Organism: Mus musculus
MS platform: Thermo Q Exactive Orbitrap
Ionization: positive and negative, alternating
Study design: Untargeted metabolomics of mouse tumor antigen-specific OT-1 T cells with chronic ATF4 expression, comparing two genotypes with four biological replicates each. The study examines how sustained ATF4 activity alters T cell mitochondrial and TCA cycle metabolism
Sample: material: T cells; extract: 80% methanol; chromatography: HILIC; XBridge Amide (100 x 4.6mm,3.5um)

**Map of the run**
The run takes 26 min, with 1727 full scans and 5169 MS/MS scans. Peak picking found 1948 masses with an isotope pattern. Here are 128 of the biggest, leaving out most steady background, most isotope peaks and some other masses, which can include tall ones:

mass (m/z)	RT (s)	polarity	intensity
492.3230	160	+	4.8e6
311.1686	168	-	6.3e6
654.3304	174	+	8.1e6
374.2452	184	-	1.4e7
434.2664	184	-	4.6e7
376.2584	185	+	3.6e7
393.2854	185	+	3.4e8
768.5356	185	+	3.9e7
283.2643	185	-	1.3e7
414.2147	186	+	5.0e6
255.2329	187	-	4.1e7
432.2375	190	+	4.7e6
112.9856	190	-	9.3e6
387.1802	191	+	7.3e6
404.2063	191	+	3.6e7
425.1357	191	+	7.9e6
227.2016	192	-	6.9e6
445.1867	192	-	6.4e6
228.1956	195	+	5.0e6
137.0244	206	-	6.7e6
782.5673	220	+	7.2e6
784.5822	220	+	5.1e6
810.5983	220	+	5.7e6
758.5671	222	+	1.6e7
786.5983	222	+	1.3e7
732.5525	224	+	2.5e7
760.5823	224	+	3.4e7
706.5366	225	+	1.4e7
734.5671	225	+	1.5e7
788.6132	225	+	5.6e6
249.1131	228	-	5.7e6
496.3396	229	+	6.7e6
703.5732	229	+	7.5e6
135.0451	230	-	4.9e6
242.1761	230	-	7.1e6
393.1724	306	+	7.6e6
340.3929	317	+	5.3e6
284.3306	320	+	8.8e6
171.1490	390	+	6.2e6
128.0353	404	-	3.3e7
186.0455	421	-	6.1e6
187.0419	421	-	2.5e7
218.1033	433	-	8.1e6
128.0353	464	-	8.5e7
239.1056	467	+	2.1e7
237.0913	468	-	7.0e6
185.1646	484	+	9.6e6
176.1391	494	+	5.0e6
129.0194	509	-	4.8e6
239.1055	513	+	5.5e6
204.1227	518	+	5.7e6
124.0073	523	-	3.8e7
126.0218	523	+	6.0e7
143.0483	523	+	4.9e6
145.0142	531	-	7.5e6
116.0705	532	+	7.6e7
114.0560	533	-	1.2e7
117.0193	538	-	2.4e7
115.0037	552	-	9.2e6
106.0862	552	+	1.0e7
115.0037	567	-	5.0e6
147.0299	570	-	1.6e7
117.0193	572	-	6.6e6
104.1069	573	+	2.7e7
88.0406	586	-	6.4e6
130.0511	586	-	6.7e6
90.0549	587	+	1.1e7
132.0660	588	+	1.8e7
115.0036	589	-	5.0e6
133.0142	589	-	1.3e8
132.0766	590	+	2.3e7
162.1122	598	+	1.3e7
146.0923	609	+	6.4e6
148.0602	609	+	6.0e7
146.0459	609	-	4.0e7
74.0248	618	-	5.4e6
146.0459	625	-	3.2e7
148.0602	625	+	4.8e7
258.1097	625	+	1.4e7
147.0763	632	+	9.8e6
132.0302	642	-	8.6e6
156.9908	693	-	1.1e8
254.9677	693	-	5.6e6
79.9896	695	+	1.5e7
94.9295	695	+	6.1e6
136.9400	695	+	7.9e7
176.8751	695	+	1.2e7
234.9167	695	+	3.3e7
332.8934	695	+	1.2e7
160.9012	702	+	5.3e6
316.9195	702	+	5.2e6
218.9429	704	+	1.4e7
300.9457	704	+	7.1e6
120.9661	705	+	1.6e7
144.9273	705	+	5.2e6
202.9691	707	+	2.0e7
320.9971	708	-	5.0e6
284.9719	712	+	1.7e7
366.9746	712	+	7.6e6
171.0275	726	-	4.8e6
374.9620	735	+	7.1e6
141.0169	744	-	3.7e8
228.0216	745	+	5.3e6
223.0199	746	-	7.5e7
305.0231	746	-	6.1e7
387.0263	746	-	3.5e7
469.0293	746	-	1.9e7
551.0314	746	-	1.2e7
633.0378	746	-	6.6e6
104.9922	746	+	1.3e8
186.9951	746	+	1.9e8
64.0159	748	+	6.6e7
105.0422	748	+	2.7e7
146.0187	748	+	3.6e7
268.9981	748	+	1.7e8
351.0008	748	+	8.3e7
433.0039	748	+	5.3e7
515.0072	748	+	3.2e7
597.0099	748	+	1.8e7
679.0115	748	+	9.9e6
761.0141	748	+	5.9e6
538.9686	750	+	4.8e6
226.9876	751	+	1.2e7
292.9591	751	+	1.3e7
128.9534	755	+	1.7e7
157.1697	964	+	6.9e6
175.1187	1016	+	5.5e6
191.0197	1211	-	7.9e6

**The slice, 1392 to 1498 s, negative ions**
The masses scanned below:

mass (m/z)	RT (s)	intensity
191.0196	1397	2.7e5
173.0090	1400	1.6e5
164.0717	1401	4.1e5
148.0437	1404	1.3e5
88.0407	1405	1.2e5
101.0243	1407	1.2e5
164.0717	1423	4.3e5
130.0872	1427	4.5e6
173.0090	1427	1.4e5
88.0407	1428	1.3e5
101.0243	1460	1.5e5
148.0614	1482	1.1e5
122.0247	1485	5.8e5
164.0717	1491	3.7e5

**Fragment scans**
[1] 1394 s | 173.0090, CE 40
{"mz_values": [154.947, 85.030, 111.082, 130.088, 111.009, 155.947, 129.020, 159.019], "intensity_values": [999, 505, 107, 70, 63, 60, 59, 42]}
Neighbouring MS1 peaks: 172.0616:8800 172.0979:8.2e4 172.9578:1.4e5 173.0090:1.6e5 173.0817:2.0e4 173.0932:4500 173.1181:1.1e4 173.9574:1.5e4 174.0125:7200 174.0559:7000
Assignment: [M-H]- of C6H6O6; best candidate, uncertain: Aconitic acid, O=C(O)C=C(CC(=O)O)C(=O)O. Much of the strong signal is not assigned to this ion. The spectrum may be mixed.

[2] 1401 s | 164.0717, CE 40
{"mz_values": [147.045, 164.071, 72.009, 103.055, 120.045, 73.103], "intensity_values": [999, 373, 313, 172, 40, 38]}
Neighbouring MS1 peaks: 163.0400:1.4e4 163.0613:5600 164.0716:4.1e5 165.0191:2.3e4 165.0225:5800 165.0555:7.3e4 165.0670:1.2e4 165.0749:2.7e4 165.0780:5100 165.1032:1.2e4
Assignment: [M-H]- of C9H11NO2, probably Phenylalanine, NC(Cc1ccccc1)C(=O)O. Likely class: Carboxylic acids and derivatives.
Possible structures for C9H11NO2 [M-H]- (probability): Phenylalanine, NC(Cc1ccccc1)C(=O)O: 74%; other: 26%

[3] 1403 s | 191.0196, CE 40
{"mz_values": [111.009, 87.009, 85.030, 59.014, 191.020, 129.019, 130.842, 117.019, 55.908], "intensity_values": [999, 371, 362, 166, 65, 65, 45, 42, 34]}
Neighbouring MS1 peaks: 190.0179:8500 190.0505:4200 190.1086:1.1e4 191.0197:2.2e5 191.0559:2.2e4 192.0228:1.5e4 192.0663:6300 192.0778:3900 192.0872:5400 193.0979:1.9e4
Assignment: [M-H]- of C6H8O7, probably Citric acid, O=C(O)CC(O)(CC(=O)O)C(=O)O. Likely class: Carboxylic acids and derivatives.
Possible structures for C6H8O7 [M-H]- (probability): Citric acid, O=C(O)CC(O)(CC(=O)O)C(=O)O: 80%; other: 20%

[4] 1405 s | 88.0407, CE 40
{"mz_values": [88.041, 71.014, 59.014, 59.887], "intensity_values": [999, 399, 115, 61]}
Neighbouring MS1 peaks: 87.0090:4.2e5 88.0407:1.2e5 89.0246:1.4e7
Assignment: Best ion formula, uncertain: C3H6NO2-.
Possible structures for C3H7NO2 [M-H]- (probability): 3-amino-2-hydroxypropanal, NCC(O)C=O (in silico): 7%; Alanine, CC(N)C(=O)O: 6%; beta-Alanine, NCCC(=O)O: 4%; other: 83%

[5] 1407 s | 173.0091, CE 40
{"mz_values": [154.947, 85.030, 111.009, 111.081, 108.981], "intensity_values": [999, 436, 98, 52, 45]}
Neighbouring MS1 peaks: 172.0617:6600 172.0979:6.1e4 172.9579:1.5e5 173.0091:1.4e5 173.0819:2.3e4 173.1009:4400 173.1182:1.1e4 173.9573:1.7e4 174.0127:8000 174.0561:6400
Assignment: Composition C6H5O6-; not identified further. This scan alone may not settle the call. Much of the strong signal is not assigned to this ion. The spectrum may be mixed.

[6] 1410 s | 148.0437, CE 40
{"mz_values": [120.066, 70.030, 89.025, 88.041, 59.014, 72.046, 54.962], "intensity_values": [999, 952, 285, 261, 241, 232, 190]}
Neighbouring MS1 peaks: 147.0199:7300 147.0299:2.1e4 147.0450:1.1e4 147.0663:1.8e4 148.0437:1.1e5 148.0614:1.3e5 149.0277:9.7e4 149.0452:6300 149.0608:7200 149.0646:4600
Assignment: Composition C5H10NO2S-; not identified further. The spectrum may be mixed.

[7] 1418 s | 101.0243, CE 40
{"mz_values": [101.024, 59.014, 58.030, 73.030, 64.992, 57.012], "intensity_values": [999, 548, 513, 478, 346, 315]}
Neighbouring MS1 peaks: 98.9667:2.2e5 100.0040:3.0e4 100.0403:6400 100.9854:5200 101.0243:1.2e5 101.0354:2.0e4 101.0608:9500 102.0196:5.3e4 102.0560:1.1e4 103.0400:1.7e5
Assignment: Assigned product ions: 73.030 C3H5O2-, 59.014 C2H3O2-. Ion C4H5O3-, likely [M-H]- of C4H6O3; structure open.

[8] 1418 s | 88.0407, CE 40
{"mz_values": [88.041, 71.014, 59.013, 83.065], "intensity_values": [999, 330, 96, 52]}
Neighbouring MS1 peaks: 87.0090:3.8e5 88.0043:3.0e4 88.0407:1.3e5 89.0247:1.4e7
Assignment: Assigned ions: 71.014 C3H3O2-, 59.013 C2H3O2-. Best ion formula, uncertain: C3H6NO2-.
Possible structures for C3H7NO2 [M-H]- (probability): 3-amino-2-hydroxypropanal, NCC(O)C=O (in silico): 7%; Alanine, CC(N)C(=O)O: 5%; beta-Alanine, NCCC(=O)O: 4%; other: 84%

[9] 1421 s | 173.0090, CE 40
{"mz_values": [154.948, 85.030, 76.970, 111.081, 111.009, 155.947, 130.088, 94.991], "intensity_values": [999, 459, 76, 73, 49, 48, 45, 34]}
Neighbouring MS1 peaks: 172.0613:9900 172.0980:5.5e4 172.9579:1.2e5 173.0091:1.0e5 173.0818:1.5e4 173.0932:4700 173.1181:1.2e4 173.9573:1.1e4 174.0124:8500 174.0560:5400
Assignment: Fragments: 111.009 C5H3O3-, 85.030 C4H5O2-. [M-H]- of C6H6O6, probably Aconitic acid, O=C(O)C=C(CC(=O)O)C(=O)O. Much of the strong signal is not assigned to this ion. The spectrum may be mixed.

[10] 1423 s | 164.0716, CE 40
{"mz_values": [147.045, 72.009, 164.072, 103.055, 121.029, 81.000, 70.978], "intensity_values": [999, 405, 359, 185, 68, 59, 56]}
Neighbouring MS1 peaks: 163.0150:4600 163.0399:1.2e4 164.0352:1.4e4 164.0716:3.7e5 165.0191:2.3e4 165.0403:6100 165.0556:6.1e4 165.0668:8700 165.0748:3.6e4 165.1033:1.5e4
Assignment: Assigned ions: 147.045 C9H7O2-, 72.009 C2H2NO2-. [M-H]- of C9H11NO2, probably Phenylalanine, NC(Cc1ccccc1)C(=O)O. Likely class: Carboxylic acids and derivatives.
Possible structures for C9H11NO2 [M-H]- (probability): Phenylalanine, NC(Cc1ccccc1)C(=O)O: 74%; other: 26%

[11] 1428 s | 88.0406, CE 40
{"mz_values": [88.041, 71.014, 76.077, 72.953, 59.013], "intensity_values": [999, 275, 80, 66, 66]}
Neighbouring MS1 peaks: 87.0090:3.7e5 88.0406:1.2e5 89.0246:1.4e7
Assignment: Ion C3H6NO2-, likely [M-H]- of C3H7NO2; structure open.

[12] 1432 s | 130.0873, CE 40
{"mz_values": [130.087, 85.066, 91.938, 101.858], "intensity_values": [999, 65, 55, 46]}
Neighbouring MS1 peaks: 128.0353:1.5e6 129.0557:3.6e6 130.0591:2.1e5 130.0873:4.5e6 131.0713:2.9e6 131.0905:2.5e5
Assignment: Composition C6H12NO2-; not identified further.

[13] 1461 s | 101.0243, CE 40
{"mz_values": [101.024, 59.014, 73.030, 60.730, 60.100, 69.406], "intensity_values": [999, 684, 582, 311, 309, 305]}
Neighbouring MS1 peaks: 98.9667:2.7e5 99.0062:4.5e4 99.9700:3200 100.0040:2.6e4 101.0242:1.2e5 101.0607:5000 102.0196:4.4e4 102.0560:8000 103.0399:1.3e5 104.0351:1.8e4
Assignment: Ion C4H5O3-, likely [M-H]- of C4H6O3; structure open. This scan alone may not settle the call.
Possible structures for C4H6O3 [M-H]- (probability): Acetic anhydride, CC(=O)OC(C)=O: 9%; 2-methylprop-2-eneperoxoic acid, C=C(C)C(=O)OO: 5%; other: 86%

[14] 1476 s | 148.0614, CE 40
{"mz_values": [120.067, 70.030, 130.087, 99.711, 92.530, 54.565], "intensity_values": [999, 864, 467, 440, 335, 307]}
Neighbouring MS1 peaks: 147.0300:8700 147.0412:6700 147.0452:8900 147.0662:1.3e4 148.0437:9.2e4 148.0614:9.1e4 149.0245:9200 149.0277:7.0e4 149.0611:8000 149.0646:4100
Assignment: Composition C5H10NO4-; not identified further. The spectrum may be mixed.

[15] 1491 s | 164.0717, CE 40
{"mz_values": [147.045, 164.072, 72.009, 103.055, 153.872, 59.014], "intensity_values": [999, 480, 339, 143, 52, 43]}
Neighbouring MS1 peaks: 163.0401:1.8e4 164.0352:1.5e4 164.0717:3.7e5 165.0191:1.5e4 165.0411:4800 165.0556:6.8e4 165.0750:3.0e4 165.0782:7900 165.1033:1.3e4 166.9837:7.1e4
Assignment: [M-H]- of C9H11NO2, probably Phenylalanine, NC(Cc1ccccc1)C(=O)O. Likely class: Carboxylic acids and derivatives.
Possible structures for C9H11NO2 [M-H]- (probability): Phenylalanine, NC(Cc1ccccc1)C(=O)O: 74%; other: 26%

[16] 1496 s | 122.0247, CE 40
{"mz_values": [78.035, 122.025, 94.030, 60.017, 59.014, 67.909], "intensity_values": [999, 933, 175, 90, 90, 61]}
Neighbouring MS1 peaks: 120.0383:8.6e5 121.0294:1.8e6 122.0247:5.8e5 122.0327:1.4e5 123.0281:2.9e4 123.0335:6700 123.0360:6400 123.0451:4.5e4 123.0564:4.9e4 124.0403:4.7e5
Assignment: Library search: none. Candidate ion formulas, none certain: C6H4NO2-, score 0.85. The first would be C6H5NO2 as [M-H]-. Assuming C6H4NO2-: assigned ions: 94.030 C5H4NO-, 78.035 C5H4N-. Mass differences fit CO to 94.030, CO2 to 78.035.

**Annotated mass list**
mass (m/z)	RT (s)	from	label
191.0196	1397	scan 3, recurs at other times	likely Citric acid, C6H8O7 [M-H]- (perhaps background, or a peak's tail)
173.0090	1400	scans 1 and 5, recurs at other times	tentatively Aconitic acid, C6H6O6 [M-H]- (the spectrum may be mixed) (perhaps background, or a peak's tail)
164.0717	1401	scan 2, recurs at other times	likely Phenylalanine, C9H11NO2 [M-H]- (perhaps background, or a peak's tail)
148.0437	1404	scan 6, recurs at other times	C5H10NO2S- (the spectrum may be mixed) (perhaps background, or a peak's tail)
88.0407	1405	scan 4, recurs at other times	tentatively C3H6NO2- (perhaps background, or a peak's tail)
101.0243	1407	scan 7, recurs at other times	probably C4H6O3 [M-H]- (perhaps background, or a peak's tail)
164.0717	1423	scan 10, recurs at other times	likely Phenylalanine, C9H11NO2 [M-H]- (perhaps background, or a peak's tail)
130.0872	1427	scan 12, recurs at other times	probably C6H12NO2- (perhaps background, or a peak's tail)
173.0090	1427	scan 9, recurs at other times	likely Aconitic acid, C6H6O6 [M-H]- (the spectrum may be mixed) (perhaps background, or a peak's tail)
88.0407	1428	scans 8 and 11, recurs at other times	probably C3H7NO2 [M-H]- (perhaps background, or a peak's tail)
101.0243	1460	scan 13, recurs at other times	probably C4H6O3 [M-H]- (perhaps background, or a peak's tail)
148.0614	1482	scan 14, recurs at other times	C5H10NO4- (the spectrum may be mixed) (perhaps background, or a peak's tail)
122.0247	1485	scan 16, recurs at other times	unknown (perhaps background, or a peak's tail)
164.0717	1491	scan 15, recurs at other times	likely Phenylalanine, C9H11NO2 [M-H]- (perhaps background, or a peak's tail)